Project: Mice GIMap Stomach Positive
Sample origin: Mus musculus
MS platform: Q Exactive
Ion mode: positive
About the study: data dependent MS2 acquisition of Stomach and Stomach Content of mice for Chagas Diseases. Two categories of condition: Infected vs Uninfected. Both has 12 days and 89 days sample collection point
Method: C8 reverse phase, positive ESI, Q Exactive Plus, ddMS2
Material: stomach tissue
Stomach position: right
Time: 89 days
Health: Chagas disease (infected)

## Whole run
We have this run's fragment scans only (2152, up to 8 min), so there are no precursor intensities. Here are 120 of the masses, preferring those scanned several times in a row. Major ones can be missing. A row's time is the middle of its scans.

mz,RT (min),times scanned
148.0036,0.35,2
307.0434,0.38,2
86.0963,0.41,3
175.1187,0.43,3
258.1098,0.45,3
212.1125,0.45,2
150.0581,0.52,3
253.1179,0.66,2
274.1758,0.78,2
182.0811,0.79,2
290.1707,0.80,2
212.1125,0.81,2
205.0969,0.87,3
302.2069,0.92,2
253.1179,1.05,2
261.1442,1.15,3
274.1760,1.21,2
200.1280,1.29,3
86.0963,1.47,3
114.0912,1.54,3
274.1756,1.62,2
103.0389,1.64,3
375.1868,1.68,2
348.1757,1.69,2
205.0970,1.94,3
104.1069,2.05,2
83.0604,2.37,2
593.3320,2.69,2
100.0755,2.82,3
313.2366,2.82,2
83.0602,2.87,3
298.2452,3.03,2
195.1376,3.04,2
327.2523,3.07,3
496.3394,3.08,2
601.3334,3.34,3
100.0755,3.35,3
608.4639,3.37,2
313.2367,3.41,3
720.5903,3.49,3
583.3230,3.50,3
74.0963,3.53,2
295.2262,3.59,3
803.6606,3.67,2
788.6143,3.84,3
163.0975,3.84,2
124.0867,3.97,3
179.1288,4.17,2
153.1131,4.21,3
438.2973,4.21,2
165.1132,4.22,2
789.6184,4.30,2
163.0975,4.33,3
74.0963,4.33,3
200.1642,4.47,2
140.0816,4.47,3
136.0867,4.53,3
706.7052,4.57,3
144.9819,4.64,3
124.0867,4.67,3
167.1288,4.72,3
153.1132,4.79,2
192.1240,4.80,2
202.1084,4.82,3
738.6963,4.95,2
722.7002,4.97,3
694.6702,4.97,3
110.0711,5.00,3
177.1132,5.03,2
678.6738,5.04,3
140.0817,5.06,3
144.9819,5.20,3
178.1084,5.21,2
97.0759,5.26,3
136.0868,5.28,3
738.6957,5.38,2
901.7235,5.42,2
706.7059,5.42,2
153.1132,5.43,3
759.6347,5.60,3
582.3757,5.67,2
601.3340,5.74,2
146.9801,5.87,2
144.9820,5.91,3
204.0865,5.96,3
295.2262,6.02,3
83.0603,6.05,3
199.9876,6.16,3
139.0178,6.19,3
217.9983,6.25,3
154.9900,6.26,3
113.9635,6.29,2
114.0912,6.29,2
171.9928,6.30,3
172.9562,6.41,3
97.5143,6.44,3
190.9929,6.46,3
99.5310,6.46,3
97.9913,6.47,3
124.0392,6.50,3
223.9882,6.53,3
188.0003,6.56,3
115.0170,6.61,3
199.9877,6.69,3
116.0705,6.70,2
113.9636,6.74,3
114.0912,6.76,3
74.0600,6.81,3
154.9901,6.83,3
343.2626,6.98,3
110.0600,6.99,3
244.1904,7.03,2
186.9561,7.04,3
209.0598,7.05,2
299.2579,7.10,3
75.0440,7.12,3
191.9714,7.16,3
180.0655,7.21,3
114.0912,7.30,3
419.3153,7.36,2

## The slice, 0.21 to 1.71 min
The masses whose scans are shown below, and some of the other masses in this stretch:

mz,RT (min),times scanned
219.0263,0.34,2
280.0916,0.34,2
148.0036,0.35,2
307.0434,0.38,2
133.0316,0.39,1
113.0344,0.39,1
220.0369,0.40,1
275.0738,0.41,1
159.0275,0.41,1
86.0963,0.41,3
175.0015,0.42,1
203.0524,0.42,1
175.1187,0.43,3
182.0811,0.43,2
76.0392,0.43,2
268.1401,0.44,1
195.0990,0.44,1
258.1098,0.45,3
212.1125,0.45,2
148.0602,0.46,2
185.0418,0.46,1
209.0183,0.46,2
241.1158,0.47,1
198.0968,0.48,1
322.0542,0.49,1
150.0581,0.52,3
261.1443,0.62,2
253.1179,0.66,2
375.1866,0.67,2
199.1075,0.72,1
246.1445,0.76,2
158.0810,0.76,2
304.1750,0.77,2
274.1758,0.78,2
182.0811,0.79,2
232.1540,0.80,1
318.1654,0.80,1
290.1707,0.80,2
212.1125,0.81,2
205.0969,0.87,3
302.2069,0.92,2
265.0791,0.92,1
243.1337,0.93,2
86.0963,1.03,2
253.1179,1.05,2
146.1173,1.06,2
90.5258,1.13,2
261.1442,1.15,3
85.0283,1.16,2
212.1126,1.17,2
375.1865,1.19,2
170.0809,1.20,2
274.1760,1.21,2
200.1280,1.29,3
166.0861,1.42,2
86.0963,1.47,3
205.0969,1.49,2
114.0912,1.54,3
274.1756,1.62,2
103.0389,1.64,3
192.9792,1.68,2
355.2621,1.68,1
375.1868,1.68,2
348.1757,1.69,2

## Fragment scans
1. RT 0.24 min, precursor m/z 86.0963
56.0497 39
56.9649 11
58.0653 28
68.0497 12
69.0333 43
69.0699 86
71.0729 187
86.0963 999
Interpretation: Composition C5H12N+; not identified further. A better scan would help confirm this. Confidence 0.98.
Assigned peaks: 56.0497: C3H6N+ loss of C2H6; 58.0653: C3H8N+ loss of C2H4; 69.0699: C5H9+ loss of NH3; 86.0963: precursor

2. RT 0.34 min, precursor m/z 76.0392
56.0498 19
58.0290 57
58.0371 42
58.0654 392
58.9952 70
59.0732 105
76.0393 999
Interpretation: Likely formula C2H5NO2 ([M+H]+, ion C2H6NO2+).

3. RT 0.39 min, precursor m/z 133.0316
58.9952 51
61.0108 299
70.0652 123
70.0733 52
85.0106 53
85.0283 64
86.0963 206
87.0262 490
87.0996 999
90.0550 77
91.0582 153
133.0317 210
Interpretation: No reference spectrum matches. No confident formula. Precursor loses CH2O2 to 87.0262. Low-mass fragments fit 85.0283 C4H5O2+.

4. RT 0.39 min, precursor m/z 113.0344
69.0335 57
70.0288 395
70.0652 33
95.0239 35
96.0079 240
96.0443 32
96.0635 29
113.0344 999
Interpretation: Tentatively Uracil, O=c1cc[nH]c(=O)[nH]1 or a related isomer (C4H4N2O2, [M+H]+). Confidence 0.58. Likely class: Diazines.
Assigned peaks: 70.0288: C3H4NO+ loss of HNCO; 95.0239: C4H3N2O+ loss of H2O; 96.0079: C4H2NO2+ loss of NH3; 113.0344: precursor
Chance of each structure for C4H4N2O2 [M+H]+: 0.40 Uracil, O=c1cc[nH]c(=O)[nH]1; 0.60 not listed

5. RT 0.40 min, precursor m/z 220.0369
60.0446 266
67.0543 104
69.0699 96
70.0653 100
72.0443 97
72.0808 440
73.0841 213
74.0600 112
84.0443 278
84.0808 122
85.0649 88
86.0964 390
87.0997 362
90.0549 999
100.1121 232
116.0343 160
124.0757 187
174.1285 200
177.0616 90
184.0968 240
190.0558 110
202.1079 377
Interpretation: Likely formula C9H11NO3 ([M+K]+, ion C9H11KNO3+).

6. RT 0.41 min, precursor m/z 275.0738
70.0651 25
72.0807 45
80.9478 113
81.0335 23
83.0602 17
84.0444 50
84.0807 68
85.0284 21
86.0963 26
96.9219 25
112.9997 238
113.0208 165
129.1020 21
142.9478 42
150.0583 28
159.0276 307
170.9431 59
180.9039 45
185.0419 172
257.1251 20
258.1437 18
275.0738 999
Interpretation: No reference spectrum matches. No confident formula. Precursor loses C6H10O5 to 113.0208. Low-mass fragments fit 85.0284 C4H5O2+, 84.0807 C5H10N+, 84.0444 C4H6NO+, 83.0602 C4H7N2+, 81.0335 C5H5O+, 72.0807 C4H10N+, 70.0651 C4H8N+. Possible markers: 84.0807 (lysine or pipecolate immonium), 84.0444 (glutamate or glutamine fragment).

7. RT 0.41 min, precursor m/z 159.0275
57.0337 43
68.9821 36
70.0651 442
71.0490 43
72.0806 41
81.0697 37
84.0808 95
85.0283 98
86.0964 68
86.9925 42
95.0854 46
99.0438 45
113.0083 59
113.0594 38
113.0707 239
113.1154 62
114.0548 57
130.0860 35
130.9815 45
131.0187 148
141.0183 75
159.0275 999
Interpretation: Ion formula probably C5H4N4NaO+. This ion alone may not settle the call.

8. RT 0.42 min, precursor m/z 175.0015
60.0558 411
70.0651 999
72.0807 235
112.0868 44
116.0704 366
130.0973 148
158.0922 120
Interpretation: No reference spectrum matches. No confident formula.

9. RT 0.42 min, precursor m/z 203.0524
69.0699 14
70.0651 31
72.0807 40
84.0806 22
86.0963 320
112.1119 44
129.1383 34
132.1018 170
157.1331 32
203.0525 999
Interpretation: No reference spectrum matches. No confident formula.

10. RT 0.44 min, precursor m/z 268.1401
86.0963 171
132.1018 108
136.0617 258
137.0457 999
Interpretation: Likely formula C11H17N5O3 ([M+H]+, ion C11H18N5O3+). Confidence 0.90.
Assigned peaks: 86.0963: C5H12N+ loss of C6H6N4O3; 132.1018: C6H14NO2+ loss of C5H4N4O; 136.0617: C5H6N5+ loss of C6H12O3; 137.0457: C5H5N4O+ loss of C6H13NO2

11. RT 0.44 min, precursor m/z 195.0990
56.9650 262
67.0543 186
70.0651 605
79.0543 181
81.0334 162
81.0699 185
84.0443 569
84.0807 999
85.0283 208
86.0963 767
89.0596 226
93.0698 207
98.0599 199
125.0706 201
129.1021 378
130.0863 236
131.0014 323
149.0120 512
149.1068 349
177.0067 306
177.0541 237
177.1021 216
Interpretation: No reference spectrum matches. No confident formula. Low-mass fragments fit 149.1068 C9H13N2+, 130.0863 C6H12NO2+, 129.1021 C6H13N2O+, 125.0706 C6H9N2O+, 89.0596 C4H9O2+, 86.0963 C5H12N+, 85.0283 C4H5O2+, 84.0807 C5H10N+, 81.0699 C6H9+, 70.0651 C4H8N+, 67.0543 C5H7+. Possible markers: 89.0596 (polyethylene glycol unit), 86.0963 (leucine or isoleucine immonium), 84.0807 (lysine or pipecolate immonium).

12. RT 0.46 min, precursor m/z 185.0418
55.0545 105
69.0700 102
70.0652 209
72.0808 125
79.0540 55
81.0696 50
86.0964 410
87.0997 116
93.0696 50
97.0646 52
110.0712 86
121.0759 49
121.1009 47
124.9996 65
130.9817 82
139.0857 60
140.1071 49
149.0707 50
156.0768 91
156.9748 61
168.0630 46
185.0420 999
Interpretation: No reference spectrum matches. No confident formula. Low-mass fragments fit 55.0545 C4H7+.

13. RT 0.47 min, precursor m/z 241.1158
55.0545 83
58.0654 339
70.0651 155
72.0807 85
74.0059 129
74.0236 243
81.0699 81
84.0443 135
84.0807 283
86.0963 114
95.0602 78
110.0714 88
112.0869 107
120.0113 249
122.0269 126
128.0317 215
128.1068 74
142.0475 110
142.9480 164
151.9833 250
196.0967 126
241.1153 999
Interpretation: Likely formula C9H18N2O4 ([M+Na]+, ion C9H18N2NaO4+). Confidence 0.87. Likely class: Carboxylic acids and derivatives.
Assigned peaks: 55.0545: C4H7+ loss of C5H11N2NaO4; 58.0654: C3H8N+ loss of C6H10NNaO4; 70.0651: C4H8N+ loss of C5H10NNaO4; 72.0807: C4H10N+ loss of C5H8NNaO4; 74.0236: C2H4NO2+ loss of C7H14NNaO2; 81.0699: C6H9+ loss of C3H9N2NaO4; 84.0443: C4H6NO+ loss of C5H12NNaO3; 84.0807: C5H10N+ loss of C4H8NNaO4; 86.0963: C5H12N+ loss of C4H6NNaO4; 95.0602: C5H7N2+; 128.0317: C3H7NNaO3+ loss of C6H11NO; 128.1068: C7H14NO+ loss of C2H4NNaO3; 142.0475: C4H9NNaO3+ loss of C5H9NO; 241.1153: precursor

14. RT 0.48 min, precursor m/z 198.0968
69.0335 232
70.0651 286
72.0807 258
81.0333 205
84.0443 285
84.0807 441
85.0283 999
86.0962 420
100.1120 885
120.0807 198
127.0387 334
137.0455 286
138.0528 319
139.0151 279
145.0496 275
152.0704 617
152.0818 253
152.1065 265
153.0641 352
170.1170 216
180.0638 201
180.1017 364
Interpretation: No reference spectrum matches. No confident formula. Low-mass fragments fit 152.0818 C7H10N3O+, 137.0455 C5H5N4O+.

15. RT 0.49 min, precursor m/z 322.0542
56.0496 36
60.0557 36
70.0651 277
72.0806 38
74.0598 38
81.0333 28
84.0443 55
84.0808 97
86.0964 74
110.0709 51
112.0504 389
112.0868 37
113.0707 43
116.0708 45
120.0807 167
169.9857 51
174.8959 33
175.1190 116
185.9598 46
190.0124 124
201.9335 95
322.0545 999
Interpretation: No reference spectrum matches. Tentative formulas, best first: C8H13N5O7P+ 0.33. Precursor loses C5H8O4 to 190.0124. Low-mass fragments fit 120.0807 C8H10N+, 116.0708 C5H10NO2+, 113.0707 C5H9N2O+, 112.0868 C5H10N3+, 112.0504 C4H6N3O+, 110.0709 C5H8N3+, 86.0964 C5H12N+, 84.0808 C5H10N+, 84.0443 C4H6NO+, 81.0333 C5H5O+, 74.0598 C3H8NO+, 72.0806 C4H10N+, 70.0651 C4H8N+, 56.0496 C3H6N+. Possible markers: 120.0807 (phenylalanine immonium), 86.0964 (leucine or isoleucine immonium), 84.0808 (lysine or pipecolate immonium).

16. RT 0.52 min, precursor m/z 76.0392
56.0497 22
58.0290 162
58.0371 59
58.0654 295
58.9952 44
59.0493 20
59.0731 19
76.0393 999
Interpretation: Composition C2H6NO2+; not identified further.

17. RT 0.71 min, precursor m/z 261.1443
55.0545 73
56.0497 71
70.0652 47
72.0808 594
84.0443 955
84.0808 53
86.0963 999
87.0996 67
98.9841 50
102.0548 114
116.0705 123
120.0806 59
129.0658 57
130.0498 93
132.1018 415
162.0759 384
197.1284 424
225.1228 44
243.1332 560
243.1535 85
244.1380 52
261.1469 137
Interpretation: Likely formula C11H20N2O5 ([M+H]+, ion C11H21N2O5+). Confidence 0.99.
Assigned peaks: 55.0545: C4H7+; 56.0497: C3H6N+; 70.0652: C4H8N+ loss of C7H13NO5; 72.0808: C4H10N+ loss of C7H11NO5; 84.0443: C4H6NO+ loss of C7H15NO4; 84.0808: C5H10N+ loss of C6H11NO5; 86.0963: C5H12N+ loss of C6H9NO5; 102.0548: C4H8NO2+ loss of C7H13NO3; 116.0705: C5H10NO2+ loss of C6H11NO3; 120.0806: C8H10N+; 129.0658: C5H9N2O2+ loss of C6H12O3; 130.0498: C5H8NO3+ loss of C6H13NO2; 132.1018: C6H14NO2+ loss of C5H7NO3; 162.0759: C6H12NO4+ loss of C5H9NO; 197.1284: C10H17N2O2+ loss of CH2O2 + H2O; 225.1228: C11H17N2O3+ loss of 2 H2O; 243.1332: C11H19N2O4+ loss of H2O; 261.1469: precursor
Chance of each structure for C11H20N2O5 [M+H]+: 0.10 glutamylisoleucine, CCC(C)C(NC(=O)C(N)CCC(=O)O)C(=O)O; 0.07 Glu-Leu, CC(C)CC(NC(=O)C(N)CCC(=O)O)C(=O)O; 0.83 not listed

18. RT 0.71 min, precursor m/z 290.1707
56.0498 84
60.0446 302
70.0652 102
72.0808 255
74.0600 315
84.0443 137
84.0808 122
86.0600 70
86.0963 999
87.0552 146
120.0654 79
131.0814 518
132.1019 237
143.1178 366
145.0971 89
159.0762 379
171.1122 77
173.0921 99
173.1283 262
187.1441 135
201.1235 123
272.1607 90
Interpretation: Likely formula C12H23N3O5 ([M+H]+, ion C12H24N3O5+). Confidence 0.95.
Assigned peaks: 56.0498: C3H6N+; 60.0446: C2H6NO+; 70.0652: C4H8N+; 72.0808: C4H10N+; 74.0600: C3H8NO+; 84.0443: C4H6NO+; 84.0808: C5H10N+; 86.0600: C4H8NO+; 86.0963: C5H12N+; 87.0552: C3H7N2O+; 120.0654: C4H10NO3+ loss of C8H14N2O2; 131.0814: C5H11N2O2+ loss of C7H13NO3; 132.1019: C6H14NO2+ loss of C6H10N2O3; 143.1178: C7H15N2O+ loss of C5H9NO4; 145.0971: C6H13N2O2+ loss of C6H11NO3; 159.0762: C6H11N2O3+ loss of C6H13NO2; 171.1122: C8H15N2O2+ loss of C4H9NO3; 173.0921: C7H13N2O3+ loss of C5H11NO2; 173.1283: C8H17N2O2+ loss of C4H7NO3; 187.1441: C9H19N2O2+ loss of C3H5NO3; 201.1235: C9H17N2O3+ loss of C3H7NO2; 272.1607: C12H22N3O4+ loss of H2O
Chance of each structure for C12H23N3O5 [M+H]+: 0.29 Thr-Gly-Leu, CC(C)CC(NC(=O)CNC(=O)C(N)C(C)O)C(=O)O; 0.13 Thr-Gly-Ile, CCC(C)C(NC(=O)CNC(=O)C(N)C(C)O)C(=O)O; 0.58 not listed

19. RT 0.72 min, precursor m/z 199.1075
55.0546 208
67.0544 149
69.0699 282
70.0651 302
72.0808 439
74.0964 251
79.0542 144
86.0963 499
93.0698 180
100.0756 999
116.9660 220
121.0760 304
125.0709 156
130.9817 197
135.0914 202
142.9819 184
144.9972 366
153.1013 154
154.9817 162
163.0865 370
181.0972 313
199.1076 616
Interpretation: Composition C9H15N2O3+; not identified further. Confidence 0.96.
Assigned peaks: 55.0546: C4H7+ loss of C5H8N2O3; 67.0544: C5H7+ loss of C4H8N2O3; 69.0699: C5H9+ loss of C4H6N2O3; 70.0651: C4H8N+ loss of C5H7NO3; 72.0808: C4H10N+ loss of C5H5NO3; 74.0964: C4H12N+ loss of C5H3NO3; 79.0542: C6H7+ loss of C3H8N2O3; 86.0963: C5H12N+ loss of C4H3NO3; 93.0698: C7H9+ loss of C2H6N2O3; 100.0756: C5H10NO+ loss of C4H5NO2; 121.0760: C7H9N2+ loss of C2H6O3; 125.0709: C6H9N2O+ loss of C3H6O2; 135.0914: C8H11N2+ loss of CH2O2 + H2O; 153.1013: C8H13N2O+ loss of CH2O2; 163.0865: C9H11N2O+ loss of 2 H2O; 181.0972: C9H13N2O2+ loss of H2O; 199.1076: precursor

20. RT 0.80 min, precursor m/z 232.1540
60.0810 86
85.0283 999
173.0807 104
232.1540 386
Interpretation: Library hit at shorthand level: CAR 4:0 | C11H22NO4 | [M]+.
Assigned peaks: 60.0810: C3H10N+ loss of C8H12O4; 85.0283: C4H5O2+ loss of C7H17NO2; 173.0807: C8H13O4+ loss of C3H9N; 232.1540: precursor

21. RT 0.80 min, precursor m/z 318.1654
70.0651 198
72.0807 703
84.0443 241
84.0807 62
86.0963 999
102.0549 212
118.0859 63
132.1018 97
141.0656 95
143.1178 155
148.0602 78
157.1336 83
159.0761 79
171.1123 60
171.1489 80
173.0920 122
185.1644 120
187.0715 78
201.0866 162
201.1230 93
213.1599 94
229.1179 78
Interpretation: Likely formula C13H23N3O6 ([M+H]+, ion C13H24N3O6+). Confidence 0.97.
Assigned peaks: 70.0651: C4H8N+; 72.0807: C4H10N+; 84.0443: C4H6NO+; 84.0807: C5H10N+; 86.0963: C5H12N+; 102.0549: C4H8NO2+; 118.0859: C5H12NO2+; 132.1018: C6H14NO2+ loss of C7H10N2O4; 141.0656: C6H9N2O2+ loss of C7H15NO4; 143.1178: C7H15N2O+ loss of C6H9NO5; 148.0602: C5H10NO4+ loss of C8H14N2O2; 157.1336: C8H17N2O+ loss of C5H7NO5; 159.0761: C6H11N2O3+ loss of C7H13NO3; 171.1123: C8H15N2O2+ loss of C5H9NO4; 171.1489: C9H19N2O+ loss of C4H5NO5; 173.0920: C7H13N2O3+ loss of C6H11NO3; 185.1644: C10H21N2O+ loss of C3H3NO5; 187.0715: C7H11N2O4+ loss of C6H13NO2; 201.0866: C8H13N2O4+ loss of C5H11NO2; 201.1230: C9H17N2O3+ loss of C4H7NO3; 213.1599: C11H21N2O2+ loss of C2H3NO4; 229.1179: C10H17N2O4+ loss of C3H7NO2
Chance of each structure for C13H23N3O6 [M+H]+: 0.09 Ala-Val-Glu, CC(N)C(=O)NC(C(=O)NC(CCC(=O)O)C(=O)O)C(C)C; 0.07 Val-Ala-Glu, CC(NC(=O)C(N)C(C)C)C(=O)NC(CCC(=O)O)C(=O)O; 0.03 Gly-Ile-Glu, CCC(C)C(NC(=O)CN)C(=O)NC(CCC(=O)O)C(=O)O; 0.81 not listed

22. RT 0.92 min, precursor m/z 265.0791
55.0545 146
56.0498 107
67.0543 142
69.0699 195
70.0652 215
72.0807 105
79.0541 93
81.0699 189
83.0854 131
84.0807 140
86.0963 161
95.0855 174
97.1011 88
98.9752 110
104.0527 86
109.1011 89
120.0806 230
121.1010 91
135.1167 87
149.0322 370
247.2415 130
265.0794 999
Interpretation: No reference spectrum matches. Tentative formulas, best first: C10H12F3N2O3+ 0.14. Low-mass fragments fit 86.0963 C5H12N+, 84.0807 C5H10N+, 83.0854 C6H11+, 81.0699 C6H9+, 79.0541 C6H7+, 72.0807 C4H10N+, 70.0652 C4H8N+, 69.0699 C5H9+, 67.0543 C5H7+, 56.0498 C3H6N+, 55.0545 C4H7+. Possible markers: 86.0963 (leucine or isoleucine immonium), 84.0807 (lysine or pipecolate immonium), 70.0652 (proline immonium).

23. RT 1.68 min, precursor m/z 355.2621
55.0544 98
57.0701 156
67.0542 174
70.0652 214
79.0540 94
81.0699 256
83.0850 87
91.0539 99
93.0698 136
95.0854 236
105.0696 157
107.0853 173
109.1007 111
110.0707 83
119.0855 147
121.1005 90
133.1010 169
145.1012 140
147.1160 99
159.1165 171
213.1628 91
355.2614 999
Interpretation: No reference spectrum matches. No confident formula. Low-mass fragments fit 159.1165 C12H15+, 145.1012 C11H13+, 133.1010 C10H13+, 121.1005 C9H13+, 119.0855 C9H11+, 110.0707 C5H8N3+, 109.1007 C8H13+, 107.0853 C8H11+, 105.0696 C8H9+, 95.0854 C7H11+, 93.0698 C7H9+, 91.0539 C7H7+, 83.0850 C6H11+, 81.0699 C6H9+, 79.0540 C6H7+, 70.0652 C4H8N+, 67.0542 C5H7+, 57.0701 C4H9+, 55.0544 C4H7+. Possible markers: 110.0707 (histidine immonium), 91.0539 (benzyl or tropylium), 70.0652 (proline immonium).

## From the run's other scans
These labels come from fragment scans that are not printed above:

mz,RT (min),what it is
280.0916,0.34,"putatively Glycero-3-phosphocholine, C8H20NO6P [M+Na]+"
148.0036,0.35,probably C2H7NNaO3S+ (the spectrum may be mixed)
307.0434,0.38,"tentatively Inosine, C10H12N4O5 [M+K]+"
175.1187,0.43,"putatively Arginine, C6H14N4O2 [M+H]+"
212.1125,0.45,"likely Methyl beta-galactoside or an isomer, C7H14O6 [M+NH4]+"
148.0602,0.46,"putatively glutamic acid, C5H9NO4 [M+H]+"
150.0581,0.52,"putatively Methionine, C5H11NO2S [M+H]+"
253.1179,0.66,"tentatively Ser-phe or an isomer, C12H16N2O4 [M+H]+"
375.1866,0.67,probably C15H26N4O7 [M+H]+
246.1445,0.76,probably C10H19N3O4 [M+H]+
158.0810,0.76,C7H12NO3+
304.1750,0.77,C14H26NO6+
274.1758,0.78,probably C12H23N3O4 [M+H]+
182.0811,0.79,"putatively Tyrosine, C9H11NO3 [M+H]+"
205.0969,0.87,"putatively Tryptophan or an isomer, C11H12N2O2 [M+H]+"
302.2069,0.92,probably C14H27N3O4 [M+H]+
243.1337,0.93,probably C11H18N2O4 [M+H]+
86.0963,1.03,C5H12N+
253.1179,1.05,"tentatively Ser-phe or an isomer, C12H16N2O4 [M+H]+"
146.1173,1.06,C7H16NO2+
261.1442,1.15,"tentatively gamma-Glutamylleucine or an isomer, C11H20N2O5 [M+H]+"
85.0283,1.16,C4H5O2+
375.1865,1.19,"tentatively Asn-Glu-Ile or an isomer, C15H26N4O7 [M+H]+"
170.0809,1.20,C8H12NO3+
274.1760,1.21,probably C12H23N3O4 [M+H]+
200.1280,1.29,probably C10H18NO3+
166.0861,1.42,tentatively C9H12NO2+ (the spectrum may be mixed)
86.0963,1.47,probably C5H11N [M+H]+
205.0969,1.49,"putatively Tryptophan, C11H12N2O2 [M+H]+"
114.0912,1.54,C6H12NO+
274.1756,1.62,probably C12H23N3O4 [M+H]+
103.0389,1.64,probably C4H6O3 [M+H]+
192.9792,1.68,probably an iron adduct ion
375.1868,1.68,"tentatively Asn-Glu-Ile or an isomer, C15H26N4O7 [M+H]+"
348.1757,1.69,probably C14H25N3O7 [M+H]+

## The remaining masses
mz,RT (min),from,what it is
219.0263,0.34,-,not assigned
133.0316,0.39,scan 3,not assigned
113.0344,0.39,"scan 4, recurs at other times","tentatively Uracil or an isomer, C4H4N2O2 [M+H]+ (perhaps background, or a peak's tail)"
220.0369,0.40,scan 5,probably C9H11NO3 [M+K]+
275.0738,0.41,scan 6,not assigned
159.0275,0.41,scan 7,tentatively C5H4N4NaO+
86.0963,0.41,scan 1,probably C5H12N+
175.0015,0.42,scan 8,not assigned
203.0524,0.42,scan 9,not assigned
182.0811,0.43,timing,probably [M+H]+ of the molecule that gives 220.0369 (C9H11NO3)
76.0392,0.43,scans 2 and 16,probably C2H5NO2 [M+H]+
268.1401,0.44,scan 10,probably C11H17N5O3 [M+H]+
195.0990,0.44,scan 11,not assigned
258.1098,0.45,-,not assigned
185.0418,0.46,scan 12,not assigned
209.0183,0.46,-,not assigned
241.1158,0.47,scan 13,probably C9H18N2O4 [M+Na]+
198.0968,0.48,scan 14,not assigned
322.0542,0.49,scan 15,not assigned
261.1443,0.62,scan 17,probably C11H20N2O5 [M+H]+
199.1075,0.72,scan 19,C9H15N2O3+
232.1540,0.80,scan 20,"putatively CAR 4:0, C11H22NO4 [M]+"
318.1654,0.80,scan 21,probably C13H23N3O6 [M+H]+
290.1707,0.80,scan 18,probably C12H23N3O5 [M+H]+
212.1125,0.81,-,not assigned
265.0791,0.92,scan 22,not assigned
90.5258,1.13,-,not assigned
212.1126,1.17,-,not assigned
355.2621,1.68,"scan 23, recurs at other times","not assigned (perhaps background, or a peak's tail)"

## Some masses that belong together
- At 0.40 min, 2 masses probably come from one molecule, C9H11NO3: 220.0369 [M+K]+ and 182.0811 [M+H]+.